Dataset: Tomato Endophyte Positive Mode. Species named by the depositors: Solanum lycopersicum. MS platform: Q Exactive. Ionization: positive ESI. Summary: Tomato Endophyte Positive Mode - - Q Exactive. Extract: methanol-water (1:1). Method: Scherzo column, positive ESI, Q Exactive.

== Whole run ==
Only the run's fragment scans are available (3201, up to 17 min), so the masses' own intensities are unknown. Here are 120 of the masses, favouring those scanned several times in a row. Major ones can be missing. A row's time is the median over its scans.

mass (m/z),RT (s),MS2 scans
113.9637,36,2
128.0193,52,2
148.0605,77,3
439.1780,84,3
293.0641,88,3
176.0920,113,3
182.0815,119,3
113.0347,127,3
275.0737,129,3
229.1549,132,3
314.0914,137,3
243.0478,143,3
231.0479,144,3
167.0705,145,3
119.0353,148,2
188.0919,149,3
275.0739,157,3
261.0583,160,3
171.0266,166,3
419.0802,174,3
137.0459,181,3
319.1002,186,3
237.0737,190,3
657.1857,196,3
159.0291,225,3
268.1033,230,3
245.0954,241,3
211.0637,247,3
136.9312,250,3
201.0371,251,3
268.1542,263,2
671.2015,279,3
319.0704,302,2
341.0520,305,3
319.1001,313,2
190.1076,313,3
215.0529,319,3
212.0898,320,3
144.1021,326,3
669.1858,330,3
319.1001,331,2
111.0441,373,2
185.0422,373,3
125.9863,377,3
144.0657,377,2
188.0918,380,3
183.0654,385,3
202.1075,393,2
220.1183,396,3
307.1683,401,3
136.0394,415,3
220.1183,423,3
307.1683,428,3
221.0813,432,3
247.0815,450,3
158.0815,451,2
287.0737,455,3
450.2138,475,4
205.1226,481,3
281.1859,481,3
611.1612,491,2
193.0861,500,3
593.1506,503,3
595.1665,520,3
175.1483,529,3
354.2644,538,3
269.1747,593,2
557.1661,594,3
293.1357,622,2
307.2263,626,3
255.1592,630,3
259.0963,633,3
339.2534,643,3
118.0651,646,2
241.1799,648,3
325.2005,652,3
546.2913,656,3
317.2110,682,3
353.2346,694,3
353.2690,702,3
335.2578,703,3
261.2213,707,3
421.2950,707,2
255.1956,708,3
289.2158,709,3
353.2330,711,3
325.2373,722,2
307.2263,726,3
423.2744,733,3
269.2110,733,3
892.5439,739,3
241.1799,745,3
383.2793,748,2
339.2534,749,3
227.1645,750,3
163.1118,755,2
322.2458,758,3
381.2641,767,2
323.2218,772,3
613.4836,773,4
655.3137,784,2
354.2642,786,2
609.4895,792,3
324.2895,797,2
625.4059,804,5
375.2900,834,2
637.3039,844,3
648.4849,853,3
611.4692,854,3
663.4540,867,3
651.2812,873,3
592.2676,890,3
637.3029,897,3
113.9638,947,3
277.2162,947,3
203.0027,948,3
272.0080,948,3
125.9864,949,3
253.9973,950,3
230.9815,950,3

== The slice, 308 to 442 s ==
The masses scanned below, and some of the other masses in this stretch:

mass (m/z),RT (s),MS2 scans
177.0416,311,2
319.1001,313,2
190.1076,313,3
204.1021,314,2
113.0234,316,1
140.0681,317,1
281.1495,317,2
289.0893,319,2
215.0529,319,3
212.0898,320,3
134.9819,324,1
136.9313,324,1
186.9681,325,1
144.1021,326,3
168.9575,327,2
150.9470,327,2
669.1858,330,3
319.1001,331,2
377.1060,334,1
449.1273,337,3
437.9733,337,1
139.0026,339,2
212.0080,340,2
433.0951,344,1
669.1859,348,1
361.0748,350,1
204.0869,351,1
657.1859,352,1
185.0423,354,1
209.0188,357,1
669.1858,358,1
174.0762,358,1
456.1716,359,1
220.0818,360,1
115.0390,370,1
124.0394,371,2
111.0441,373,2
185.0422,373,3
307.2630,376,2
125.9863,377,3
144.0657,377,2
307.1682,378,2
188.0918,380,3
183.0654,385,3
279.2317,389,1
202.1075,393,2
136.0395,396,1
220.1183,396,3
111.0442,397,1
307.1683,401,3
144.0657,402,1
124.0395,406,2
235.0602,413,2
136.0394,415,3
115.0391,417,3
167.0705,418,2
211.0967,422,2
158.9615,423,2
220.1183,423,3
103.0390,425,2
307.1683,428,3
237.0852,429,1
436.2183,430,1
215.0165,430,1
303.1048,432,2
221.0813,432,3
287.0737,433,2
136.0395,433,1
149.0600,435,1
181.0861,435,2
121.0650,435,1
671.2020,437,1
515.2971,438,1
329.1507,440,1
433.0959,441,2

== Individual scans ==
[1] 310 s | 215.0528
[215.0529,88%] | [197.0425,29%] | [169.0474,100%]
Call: Likely formula C7H12O6 ([M+Na]+, ion C7H12NaO6+).
Peak assignments: 215.0529 C7H12NaO6+ (precursor); 197.0425 C7H10NaO5+ (H2O lost); 169.0474 C6H10NaO4+ (CH2O2 lost)

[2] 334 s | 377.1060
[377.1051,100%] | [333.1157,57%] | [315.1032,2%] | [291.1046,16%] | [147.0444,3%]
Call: Likely formula C13H22O11 ([M+Na]+, ion C13H22NaO11+).
Peak assignments: 377.1051 C13H22NaO11+ (precursor); 333.1157 C12H22NaO9+ (CO2 lost); 291.1046 C10H20NaO8+ (C3H2O3 lost); 147.0444 C9H7O2+

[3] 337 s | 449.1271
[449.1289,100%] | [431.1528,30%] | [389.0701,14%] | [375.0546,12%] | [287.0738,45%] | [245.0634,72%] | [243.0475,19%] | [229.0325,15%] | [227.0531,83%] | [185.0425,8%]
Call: Likely formula C16H26O13 ([M+Na]+, ion C16H26NaO13+).
Chance of each structure for C16H26O13 [M+Na]+: CC(=O)OCC1OC(OC2(CO)OC(CO)C(O)C2OC(C)=O)C(O)C(O)C1O (15%); CC(=O)OCC1OC(OC2(CO)OC(CO)C(OC(C)=O)C2O)C(O)C(O)C1O (10%); 6',6''-diacetyl-beta-sophorose, CC(=O)OCC1OC(OC2C(O)OC(COC(C)=O)C(O)C2O)C(O)C(O)C1O (4%); CC(=O)OCC1OC(CO)(OC2OC(CO)C(O)C(OC(C)=O)C2O)C(O)C1O (4%); other (67%)
Peak assignments: 449.1289 C16H26NaO13+ (precursor); 389.0701 C13H18NaO12+ (C3H8O lost); 375.0546 C12H16NaO12+ (C4H10O lost); 287.0738 C10H16NaO8+; 245.0634 C8H14NaO7+; 243.0475 C8H12NaO7+; 229.0325 C7H10NaO7+; 227.0531 C8H12NaO6+; 185.0425 C6H10NaO5+

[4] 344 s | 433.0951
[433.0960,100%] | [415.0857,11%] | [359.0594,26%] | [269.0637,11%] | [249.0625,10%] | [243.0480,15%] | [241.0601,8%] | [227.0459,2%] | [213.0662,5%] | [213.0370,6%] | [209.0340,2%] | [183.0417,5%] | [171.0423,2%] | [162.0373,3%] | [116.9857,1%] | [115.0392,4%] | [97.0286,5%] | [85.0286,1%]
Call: Mass differences fit H2O to 415.0857. Low-mass fragments fit 115.0392 C5H7O3+, 97.0286 C5H5O2+, 85.0286 C4H5O2+. No confident formula. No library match.

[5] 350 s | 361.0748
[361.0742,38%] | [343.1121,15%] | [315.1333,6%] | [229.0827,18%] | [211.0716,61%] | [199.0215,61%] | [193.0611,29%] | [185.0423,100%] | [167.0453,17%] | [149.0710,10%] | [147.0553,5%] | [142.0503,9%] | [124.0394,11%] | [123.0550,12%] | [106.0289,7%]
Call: Mass differences fit C6H10O5 to 199.0215, C6H8O6 to 185.0423. Low-mass fragments fit 142.0503 C6H8NO3+, 124.0394 C6H6NO2+. No confident formula. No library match.

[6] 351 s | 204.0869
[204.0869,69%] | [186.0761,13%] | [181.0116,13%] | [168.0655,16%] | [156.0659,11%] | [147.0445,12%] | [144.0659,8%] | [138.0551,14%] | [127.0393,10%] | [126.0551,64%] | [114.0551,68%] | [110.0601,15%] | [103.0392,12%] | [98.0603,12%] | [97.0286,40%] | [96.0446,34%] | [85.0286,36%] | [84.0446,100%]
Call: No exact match. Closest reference: Glucosamine, NC1C(O)OC(CO)C(O)C1O ([M+H-H2O]+ 162.0761), shifted by +42.0106 (+C2H2O). (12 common, 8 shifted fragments) That gives C8H14NO5+. The formula is firmer than the structure.
Peak assignments: 204.0869 C8H14NO5+ (precursor); 186.0761 C8H12NO4+ (H2O lost); 168.0655 C8H10NO3+ (2 H2O lost); 156.0659 C7H10NO3+ (CH4O2 lost); 144.0659 C6H10NO3+ (C2H4O2 lost); 138.0551 C7H8NO2+; 127.0393 C6H7O3+ (C2H7NO2 lost); 126.0551 C6H8NO2+ (C2H6O3 lost); 114.0551 C5H8NO2+ (C3H6O3 lost); 110.0601 C6H8NO+ (C2H6O4 lost); 103.0392 C4H7O3+; 98.0603 C5H8NO+; 97.0286 C5H5O2+; 96.0446 C5H6NO+; 85.0286 C4H5O2+; 84.0446 C4H6NO+

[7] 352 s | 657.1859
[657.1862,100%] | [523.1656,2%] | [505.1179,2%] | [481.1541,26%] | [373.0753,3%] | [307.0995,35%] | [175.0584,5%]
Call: Likely formula C23H38O20 ([M+Na]+, ion C23H38NaO20+).
Peak assignments: 657.1862 C23H38NaO20+ (precursor); 481.1541 C17H30NaO14+; 373.0753 C13H18NaO11+; 307.0995 C10H20NaO9+; 175.0584 C5H12NaO5+

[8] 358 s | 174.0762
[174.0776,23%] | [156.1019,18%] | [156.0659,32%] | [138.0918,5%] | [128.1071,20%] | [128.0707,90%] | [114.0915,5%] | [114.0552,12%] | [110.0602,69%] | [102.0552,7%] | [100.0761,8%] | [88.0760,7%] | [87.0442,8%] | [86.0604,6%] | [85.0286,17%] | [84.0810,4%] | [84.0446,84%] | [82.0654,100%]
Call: The ion is C7H12NO4+. Class: Carboxylic acids and derivatives.
Peak assignments: 174.0776 C7H12NO4+ (precursor); 156.0659 C7H10NO3+ (H2O lost); 128.0707 C6H10NO2+ (CH2O2 lost); 114.0552 C5H8NO2+ (C2H4O2 lost); 110.0602 C6H8NO+ (CH2O2 + H2O lost); 102.0552 C4H8NO2+ (C3H4O2 lost); 100.0761 C5H10NO+ (C2H2O3 lost); 88.0760 C4H10NO+ (C3H2O3 lost); 87.0442 C4H7O2+ (C3H5NO2 lost); 86.0604 C4H8NO+ (C3H4O3 lost); 85.0286 C4H5O2+ (C3H7NO2 lost); 84.0810 C5H10N+ (C2H2O4 lost); 84.0446 C4H6NO+ (C3H6O3 lost); 82.0654 C5H8N+ (C2H4O4 lost)

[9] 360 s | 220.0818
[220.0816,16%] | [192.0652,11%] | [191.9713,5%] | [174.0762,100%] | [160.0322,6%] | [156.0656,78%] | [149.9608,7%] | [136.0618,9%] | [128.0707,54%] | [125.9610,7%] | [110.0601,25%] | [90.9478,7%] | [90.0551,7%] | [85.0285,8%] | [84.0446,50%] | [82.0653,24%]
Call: Likely formula C8H13NO6 ([M+H]+, ion C8H14NO6+). Class: Carboxylic acids and derivatives.
Chance of each structure for C8H13NO6 [M+H]+: 2-(1-carboxyethylamino)pentanedioic acid, CC(NC(CCC(=O)O)C(=O)O)C(=O)O (33%); other (67%)
Peak assignments: 220.0816 C8H14NO6+ (precursor); 174.0762 C7H12NO4+ (CH2O2 lost); 156.0656 C7H10NO3+ (CH2O2 + H2O lost); 128.0707 C6H10NO2+ (C2H4O4 lost); 110.0601 C6H8NO+; 90.0551 C3H8NO2+; 85.0285 C4H5O2+; 84.0446 C4H6NO+; 82.0653 C5H8N+

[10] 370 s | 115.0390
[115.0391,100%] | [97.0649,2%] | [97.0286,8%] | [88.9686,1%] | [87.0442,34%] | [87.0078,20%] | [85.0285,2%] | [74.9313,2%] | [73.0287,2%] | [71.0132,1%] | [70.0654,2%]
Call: The ion is C5H7O3+.
Peak assignments: 115.0391 C5H7O3+ (precursor); 97.0286 C5H5O2+ (H2O lost); 87.0442 C4H7O2+ (CO lost); 87.0078 C3H3O3+ (C2H4 lost); 85.0285 C4H5O2+ (CH2O lost); 73.0287 C3H5O2+ (C2H2O lost); 71.0132 C3H3O2+ (C2H4O lost)

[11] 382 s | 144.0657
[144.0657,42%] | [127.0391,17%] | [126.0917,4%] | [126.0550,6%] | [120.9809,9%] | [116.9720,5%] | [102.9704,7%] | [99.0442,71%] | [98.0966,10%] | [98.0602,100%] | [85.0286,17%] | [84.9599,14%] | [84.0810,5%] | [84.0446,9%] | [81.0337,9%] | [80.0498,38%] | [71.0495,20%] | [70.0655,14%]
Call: The ion is C6H10NO3+.
Peak assignments: 144.0657 C6H10NO3+ (precursor); 127.0391 C6H7O3+ (NH3 lost); 126.0550 C6H8NO2+ (H2O lost); 99.0442 C5H7O2+ (CH3NO lost); 98.0602 C5H8NO+ (CH2O2 lost); 85.0286 C4H5O2+ (C2H5NO lost); 84.0446 C4H6NO+ (C2H4O2 lost); 81.0337 C5H5O+ (CH5NO2 lost); 80.0498 C5H6N+ (CH2O2 + H2O lost); 71.0495 C4H7O+ (C2H3NO2 lost); 70.0655 C4H8N+ (C2H2O3 lost)

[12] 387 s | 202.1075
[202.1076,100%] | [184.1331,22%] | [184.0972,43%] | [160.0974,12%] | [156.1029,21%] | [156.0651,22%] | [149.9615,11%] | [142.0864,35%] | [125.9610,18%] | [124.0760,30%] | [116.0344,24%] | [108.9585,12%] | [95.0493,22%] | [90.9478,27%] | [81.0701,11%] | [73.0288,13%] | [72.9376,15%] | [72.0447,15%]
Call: The ion is C9H16NO4+.
Chance of each structure for C9H17NO5 [M+H-H2O]+: pantothenic acid, CC(C)(CO)C(O)C(=O)NCCC(=O)O (17%); other (83%)
Peak assignments: 202.1076 C9H16NO4+ (precursor); 184.0972 C9H14NO3+ (H2O lost); 160.0974 C7H14NO3+ (C2H2O lost); 156.1029 C8H14NO2+ (CH2O2 lost); 156.0651 C7H10NO3+ (C2H6O lost); 142.0864 C7H12NO2+ (C2H4O2 lost); 124.0760 C7H10NO+ (C2H6O3 lost); 116.0344 C4H6NO3+ (C5H10O lost); 95.0493 C6H7O+; 81.0701 C6H9+; 73.0288 C3H5O2+; 72.0447 C3H6NO+

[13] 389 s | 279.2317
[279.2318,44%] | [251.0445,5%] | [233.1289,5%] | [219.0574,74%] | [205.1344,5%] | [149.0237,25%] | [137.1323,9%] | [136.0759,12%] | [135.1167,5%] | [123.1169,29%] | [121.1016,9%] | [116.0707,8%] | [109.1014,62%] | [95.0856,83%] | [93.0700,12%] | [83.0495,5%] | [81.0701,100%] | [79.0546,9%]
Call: The ion is C18H31O2+. Class: Fatty Acyls.
Peak assignments: 279.2318 C18H31O2+ (precursor); 137.1323 C10H17+; 135.1167 C10H15+; 123.1169 C9H15+; 109.1014 C8H13+; 95.0856 C7H11+; 93.0700 C7H9+; 83.0495 C5H7O+; 81.0701 C6H9+; 79.0546 C6H7+

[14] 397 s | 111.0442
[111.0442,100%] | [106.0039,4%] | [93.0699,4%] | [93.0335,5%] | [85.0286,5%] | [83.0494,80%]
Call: The ion is C6H7O2+.
Peak assignments: 111.0442 C6H7O2+ (precursor); 93.0335 C6H5O+ (H2O lost); 85.0286 C4H5O2+ (C2H2 lost); 83.0494 C5H7O+ (CO lost)

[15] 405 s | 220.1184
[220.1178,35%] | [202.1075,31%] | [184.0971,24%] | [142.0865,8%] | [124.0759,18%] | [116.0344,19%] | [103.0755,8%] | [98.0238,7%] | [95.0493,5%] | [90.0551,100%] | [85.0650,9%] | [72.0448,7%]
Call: [M+H]+ of pantothenic acid (C9H17NO5); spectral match. CC(C)(CO)C(O)C(=O)NCCC(=O)O. (Organooxygen compounds).
Peak assignments: 220.1178 C9H18NO5+ (precursor); 202.1075 C9H16NO4+ (H2O lost); 184.0971 C9H14NO3+ (2 H2O lost); 142.0865 C7H12NO2+ (C2H6O3 lost); 124.0759 C7H10NO+; 116.0344 C4H6NO3+ from *C(=O)NCCC(=O)O; 103.0755 C5H11O2+ from *C(O)C(C)(C)CO; 98.0238 C4H4NO2+; 95.0493 C6H7O+; 90.0551 C3H8NO2+; 85.0650 C5H9O+; 72.0448 C3H6NO+

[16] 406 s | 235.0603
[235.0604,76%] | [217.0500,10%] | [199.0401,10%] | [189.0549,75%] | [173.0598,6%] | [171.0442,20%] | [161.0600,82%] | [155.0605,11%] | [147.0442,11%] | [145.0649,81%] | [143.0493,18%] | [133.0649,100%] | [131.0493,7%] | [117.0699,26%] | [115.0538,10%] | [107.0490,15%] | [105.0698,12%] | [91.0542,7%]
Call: Likely formula C12H10O5 ([M+H]+, ion C12H11O5+).
Peak assignments: 235.0604 C12H11O5+ (precursor); 217.0500 C12H9O4+ (H2O lost); 199.0401 C12H7O3+ (2 H2O lost); 189.0549 C11H9O3+ (CH2O2 lost); 173.0598 C11H9O2+ (CH2O3 lost); 171.0442 C11H7O2+ (CH2O2 + H2O lost); 161.0600 C10H9O2+ (C2H2O3 lost); 147.0442 C9H7O2+ (C3H4O3 lost); 145.0649 C10H9O+ (C2H2O4 lost); 143.0493 C10H7O+ (C2H4O4 lost); 133.0649 C9H9O+; 131.0493 C9H7O+; 117.0699 C9H9+; 115.0538 C9H7+; 107.0490 C7H7O+; 105.0698 C8H9+; 91.0542 C7H7+

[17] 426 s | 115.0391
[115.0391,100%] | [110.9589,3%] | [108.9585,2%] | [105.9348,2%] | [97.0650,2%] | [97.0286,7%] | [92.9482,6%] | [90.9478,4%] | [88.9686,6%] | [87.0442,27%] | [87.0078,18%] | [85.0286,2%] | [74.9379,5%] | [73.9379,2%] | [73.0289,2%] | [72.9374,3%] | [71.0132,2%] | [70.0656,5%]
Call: Mass differences fit H2O to 97.0286, CO to 87.0442, C2H4 to 87.0078. Low-mass fragments fit 97.0286 C5H5O2+, 87.0442 C4H7O2+, 87.0078 C3H3O3+, 85.0286 C4H5O2+, 73.0289 C3H5O2+, 71.0132 C3H3O2+. No confident formula. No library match.

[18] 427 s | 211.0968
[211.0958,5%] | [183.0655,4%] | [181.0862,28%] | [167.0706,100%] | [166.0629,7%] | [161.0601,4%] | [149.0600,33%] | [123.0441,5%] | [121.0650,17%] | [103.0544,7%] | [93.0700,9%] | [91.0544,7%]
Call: The ion is C11H15O4+.
Peak assignments: 211.0958 C11H15O4+ (precursor); 183.0655 C9H11O4+ (C2H4 lost); 181.0862 C10H13O3+ (CH2O lost); 167.0706 C9H11O3+ (C2H4O lost); 161.0601 C10H9O2+; 149.0600 C9H9O2+ (C2H6O2 lost); 123.0441 C7H7O2+ (C4H8O2 lost); 121.0650 C8H9O+ (C3H6O3 lost); 103.0544 C8H7+; 93.0700 C7H9+; 91.0544 C7H7+

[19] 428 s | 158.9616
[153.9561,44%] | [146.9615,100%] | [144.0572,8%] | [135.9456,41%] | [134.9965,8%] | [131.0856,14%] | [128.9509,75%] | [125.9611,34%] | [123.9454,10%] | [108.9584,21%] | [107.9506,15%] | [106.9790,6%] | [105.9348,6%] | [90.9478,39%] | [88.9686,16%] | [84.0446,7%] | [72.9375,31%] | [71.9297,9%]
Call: Reads as salt cluster ion.

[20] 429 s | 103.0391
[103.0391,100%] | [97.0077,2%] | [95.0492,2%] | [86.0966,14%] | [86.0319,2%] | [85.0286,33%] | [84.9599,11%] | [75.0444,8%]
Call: Mass differences fit H2O to 85.0286, CO to 75.0444. Low-mass fragments fit 85.0286 C4H5O2+, 75.0444 C3H7O2+. No confident formula. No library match.

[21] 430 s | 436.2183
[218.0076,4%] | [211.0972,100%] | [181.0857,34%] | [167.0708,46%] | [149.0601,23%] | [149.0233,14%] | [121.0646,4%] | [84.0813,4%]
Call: Ion C19H34NO10+; neutral C19H30O10, RDBE 5; structure open.
Peak assignments: 211.0972 C11H15O4+; 181.0857 C10H13O3+; 167.0708 C9H11O3+; 149.0601 C9H9O2+; 149.0233 C8H5O3+; 121.0646 C8H9O+

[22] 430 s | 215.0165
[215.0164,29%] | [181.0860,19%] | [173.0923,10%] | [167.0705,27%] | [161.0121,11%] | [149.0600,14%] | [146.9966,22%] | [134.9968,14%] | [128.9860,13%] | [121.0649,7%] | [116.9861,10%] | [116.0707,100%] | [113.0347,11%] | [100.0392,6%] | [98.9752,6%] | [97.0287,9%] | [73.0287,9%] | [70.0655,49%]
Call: Low-mass fragments fit 73.0287 C3H5O2+. No confident formula. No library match.

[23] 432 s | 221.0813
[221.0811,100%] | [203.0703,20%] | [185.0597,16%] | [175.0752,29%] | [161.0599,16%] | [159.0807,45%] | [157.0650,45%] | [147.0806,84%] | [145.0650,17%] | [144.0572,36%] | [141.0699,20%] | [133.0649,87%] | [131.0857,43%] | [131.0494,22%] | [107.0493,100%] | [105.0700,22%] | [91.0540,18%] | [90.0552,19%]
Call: The ion is C12H13O4+.
Peak assignments: 221.0811 C12H13O4+ (precursor); 203.0703 C12H11O3+ (H2O lost); 185.0597 C12H9O2+ (2 H2O lost); 175.0752 C11H11O2+ (CH2O2 lost); 161.0599 C10H9O2+ (C2H4O2 lost); 159.0807 C11H11O+ (CH2O3 lost); 157.0650 C11H9O+ (CH2O2 + H2O lost); 147.0806 C10H11O+ (C2H2O3 lost); 145.0650 C10H9O+ (C2H4O3 lost); 144.0572 C10H8O+•; 141.0699 C11H9+ (CH4O4 lost); 133.0649 C9H9O+ (C3H4O3 lost); 131.0857 C10H11+ (C2H2O4 lost); 131.0494 C9H7O+ (C3H6O3 lost); 107.0493 C7H7O+; 105.0700 C8H9+; 91.0540 C7H7+

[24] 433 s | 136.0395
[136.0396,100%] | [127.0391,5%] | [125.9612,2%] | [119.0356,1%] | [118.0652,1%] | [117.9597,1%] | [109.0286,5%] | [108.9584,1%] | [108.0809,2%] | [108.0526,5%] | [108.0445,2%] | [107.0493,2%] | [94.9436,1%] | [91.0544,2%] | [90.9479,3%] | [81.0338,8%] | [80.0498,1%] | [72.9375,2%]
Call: Likely formula C7H5NO2 ([M+H]+, ion C7H6NO2+).

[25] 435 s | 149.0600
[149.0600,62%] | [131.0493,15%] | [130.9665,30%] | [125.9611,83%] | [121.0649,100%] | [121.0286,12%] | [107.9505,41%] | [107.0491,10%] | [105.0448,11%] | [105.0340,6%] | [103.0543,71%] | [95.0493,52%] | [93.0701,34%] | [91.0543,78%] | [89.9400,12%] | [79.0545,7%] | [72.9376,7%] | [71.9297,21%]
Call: The ion is C9H9O2+.
Peak assignments: 149.0600 C9H9O2+ (precursor); 131.0493 C9H7O+ (H2O lost); 121.0649 C8H9O+ (CO lost); 121.0286 C7H5O2+ (C2H4 lost); 107.0491 C7H7O+ (C2H2O lost); 105.0340 C7H5O+ (C2H4O lost); 103.0543 C8H7+ (CH2O2 lost); 95.0493 C6H7O+ (C3H2O lost); 93.0701 C7H9+ (C2O2 lost); 91.0543 C7H7+ (C2H2O2 lost); 79.0545 C6H7+ (C3H2O2 lost)

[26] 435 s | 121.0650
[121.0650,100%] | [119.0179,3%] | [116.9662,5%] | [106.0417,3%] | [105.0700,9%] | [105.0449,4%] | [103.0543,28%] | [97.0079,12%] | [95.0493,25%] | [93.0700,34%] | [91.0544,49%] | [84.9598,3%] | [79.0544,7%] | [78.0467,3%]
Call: The ion is C8H9O+.
Peak assignments: 121.0650 C8H9O+ (precursor); 103.0543 C8H7+ (H2O lost); 95.0493 C6H7O+ (C2H2 lost); 93.0700 C7H9+ (CO lost); 91.0544 C7H7+ (CH2O lost); 79.0544 C6H7+ (C2H2O lost)

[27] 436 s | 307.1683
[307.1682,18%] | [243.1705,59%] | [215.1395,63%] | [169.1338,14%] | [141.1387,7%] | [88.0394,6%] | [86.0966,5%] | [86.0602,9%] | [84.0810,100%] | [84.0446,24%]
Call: Tentative formulas, best first: C13H27N2O4S+, score 0.79. If right, neutral C13H26N2O4S, [M+H]+. Under C13H27N2O4S+: fragments: 243.1705 C12H23N2O3+, 215.1395 C10H19N2O3+, 169.1338 C9H17N2O+, 141.1387 C8H17N2+, 88.0394 C3H6NO2+, 86.0966 C5H12N+, 86.0602 C4H8NO+, 84.0810 C5H10N+, 84.0446 C4H6NO+. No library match.

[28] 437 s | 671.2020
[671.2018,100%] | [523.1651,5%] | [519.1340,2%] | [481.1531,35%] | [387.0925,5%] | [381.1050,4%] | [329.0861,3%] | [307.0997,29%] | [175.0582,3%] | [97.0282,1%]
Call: Likely formula C24H40O20 ([M+Na]+, ion C24H40NaO20+). Class: Organooxygen compounds.
Peak assignments: 671.2018 C24H40NaO20+ (precursor); 481.1531 C17H30NaO14+; 381.1050 C14H21O12+; 307.0997 C10H20NaO9+; 175.0582 C5H12NaO5+; 97.0282 C5H5O2+

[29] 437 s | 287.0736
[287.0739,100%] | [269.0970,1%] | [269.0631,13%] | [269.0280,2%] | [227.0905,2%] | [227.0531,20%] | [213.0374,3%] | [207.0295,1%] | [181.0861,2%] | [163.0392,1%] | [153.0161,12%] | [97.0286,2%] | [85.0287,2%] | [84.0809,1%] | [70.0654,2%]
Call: Likely formula C10H16O8 ([M+Na]+, ion C10H16NaO8+).
Peak assignments: 287.0739 C10H16NaO8+ (precursor); 269.0631 C10H14NaO7+ (H2O lost); 227.0531 C8H12NaO6+ (C2H4O2 lost); 213.0374 C7H10NaO6+ (C3H6O2 lost); 163.0392 C9H7O3+; 153.0161 C5H6NaO4+; 97.0286 C5H5O2+; 85.0287 C4H5O2+

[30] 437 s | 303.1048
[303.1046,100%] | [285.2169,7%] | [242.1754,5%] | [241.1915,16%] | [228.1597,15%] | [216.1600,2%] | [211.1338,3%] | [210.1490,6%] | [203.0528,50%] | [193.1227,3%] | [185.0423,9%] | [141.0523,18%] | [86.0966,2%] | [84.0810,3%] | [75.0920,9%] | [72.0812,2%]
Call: Mass differences fit C6H10O5 to 141.0523. Low-mass fragments fit 84.0810 C5H10N+, 75.0920 C3H11N2+. No confident formula. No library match.

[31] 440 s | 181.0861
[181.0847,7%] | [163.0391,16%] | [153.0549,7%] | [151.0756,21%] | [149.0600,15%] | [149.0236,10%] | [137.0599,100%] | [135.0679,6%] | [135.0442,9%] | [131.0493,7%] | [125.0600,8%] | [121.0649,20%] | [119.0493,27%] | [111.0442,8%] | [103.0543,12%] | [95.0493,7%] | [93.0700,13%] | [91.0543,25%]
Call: The ion is C10H13O3+. Class: Phenols.
Peak assignments: 181.0847 C10H13O3+ (precursor); 153.0549 C8H9O3+ (C2H4 lost); 151.0756 C9H11O2+ (CH2O lost); 149.0600 C9H9O2+ (CH4O lost); 137.0599 C8H9O2+ (C2H4O lost); 135.0442 C8H7O2+ (C2H6O lost); 131.0493 C9H7O+; 125.0600 C7H9O2+ (C3H4O lost); 121.0649 C8H9O+ (C2H4O2 lost); 119.0493 C8H7O+ (C2H6O2 lost); 111.0442 C6H7O2+ (C4H6O lost); 103.0543 C8H7+ (C2H6O3 lost); 95.0493 C6H7O+ (C4H6O2 lost); 93.0700 C7H9+ (C3H4O3 lost); 91.0543 C7H7+ (C3H6O3 lost)

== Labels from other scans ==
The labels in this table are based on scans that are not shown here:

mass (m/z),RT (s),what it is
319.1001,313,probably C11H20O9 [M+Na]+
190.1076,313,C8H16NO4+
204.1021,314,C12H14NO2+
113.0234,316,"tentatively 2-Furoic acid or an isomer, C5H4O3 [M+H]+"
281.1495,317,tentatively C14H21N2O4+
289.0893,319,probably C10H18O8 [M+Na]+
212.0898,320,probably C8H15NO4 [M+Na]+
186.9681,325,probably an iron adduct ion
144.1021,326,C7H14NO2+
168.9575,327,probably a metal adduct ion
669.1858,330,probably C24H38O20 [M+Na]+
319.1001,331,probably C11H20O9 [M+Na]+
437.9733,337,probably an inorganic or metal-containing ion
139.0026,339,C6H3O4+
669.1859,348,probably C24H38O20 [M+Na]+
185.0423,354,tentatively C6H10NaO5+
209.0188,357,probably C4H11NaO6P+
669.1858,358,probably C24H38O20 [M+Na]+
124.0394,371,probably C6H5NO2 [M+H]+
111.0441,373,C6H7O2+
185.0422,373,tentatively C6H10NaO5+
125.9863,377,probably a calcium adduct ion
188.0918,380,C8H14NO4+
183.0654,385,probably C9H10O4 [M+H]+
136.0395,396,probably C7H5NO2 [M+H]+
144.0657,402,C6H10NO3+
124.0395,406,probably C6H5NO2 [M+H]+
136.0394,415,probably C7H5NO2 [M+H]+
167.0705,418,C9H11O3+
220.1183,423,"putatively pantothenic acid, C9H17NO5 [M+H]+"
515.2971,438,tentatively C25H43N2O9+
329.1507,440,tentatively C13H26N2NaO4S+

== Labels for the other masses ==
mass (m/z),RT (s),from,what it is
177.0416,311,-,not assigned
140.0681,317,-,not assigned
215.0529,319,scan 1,probably C7H12O6 [M+Na]+
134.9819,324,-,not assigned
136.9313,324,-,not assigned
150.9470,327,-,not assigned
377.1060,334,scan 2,probably C13H22O11 [M+Na]+
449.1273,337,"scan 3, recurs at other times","probably C16H26O13 [M+Na]+ (perhaps background, or a peak's tail)"
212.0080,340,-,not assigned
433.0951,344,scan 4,not assigned
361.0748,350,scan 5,not assigned
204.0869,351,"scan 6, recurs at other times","C8H14NO5+ (perhaps background, or a peak's tail)"
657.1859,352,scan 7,probably C23H38O20 [M+Na]+
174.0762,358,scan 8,C7H12NO4+
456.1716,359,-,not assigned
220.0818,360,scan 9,probably C8H13NO6 [M+H]+
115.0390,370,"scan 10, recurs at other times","C5H7O3+ (perhaps background, or a peak's tail)"
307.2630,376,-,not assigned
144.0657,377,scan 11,C6H10NO3+
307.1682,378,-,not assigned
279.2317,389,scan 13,C18H31O2+
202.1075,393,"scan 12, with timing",probably [M+H-H2O]+ of the molecule that gives 220.1183 (putatively pantothenic acid)
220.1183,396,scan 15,"putatively pantothenic acid, C9H17NO5 [M+H]+"
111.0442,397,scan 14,C6H7O2+
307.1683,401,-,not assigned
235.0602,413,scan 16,probably C12H10O5 [M+H]+
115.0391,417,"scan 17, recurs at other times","not assigned (perhaps background, or a peak's tail)"
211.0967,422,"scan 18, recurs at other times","C11H15O4+ (perhaps background, or a peak's tail)"
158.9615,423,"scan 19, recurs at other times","probably a salt cluster ion (perhaps background, or a peak's tail)"
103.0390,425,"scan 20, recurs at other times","not assigned (perhaps background, or a peak's tail)"
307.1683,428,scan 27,not assigned
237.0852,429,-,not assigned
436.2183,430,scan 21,C19H34NO10+
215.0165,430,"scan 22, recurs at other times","not assigned (perhaps background, or a peak's tail)"
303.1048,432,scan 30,not assigned
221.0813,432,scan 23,C12H13O4+
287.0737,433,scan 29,probably C10H16O8 [M+Na]+
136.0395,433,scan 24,probably C7H5NO2 [M+H]+
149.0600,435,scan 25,C9H9O2+
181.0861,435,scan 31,C10H13O3+
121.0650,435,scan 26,C8H9O+
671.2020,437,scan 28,probably C24H40O20 [M+Na]+
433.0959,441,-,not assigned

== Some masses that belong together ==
- At 396 s, 2 masses probably come from one molecule, putatively pantothenic acid (C9H17NO5): 220.1183 [M+H]+ and 202.1075 [M+H-H2O]+.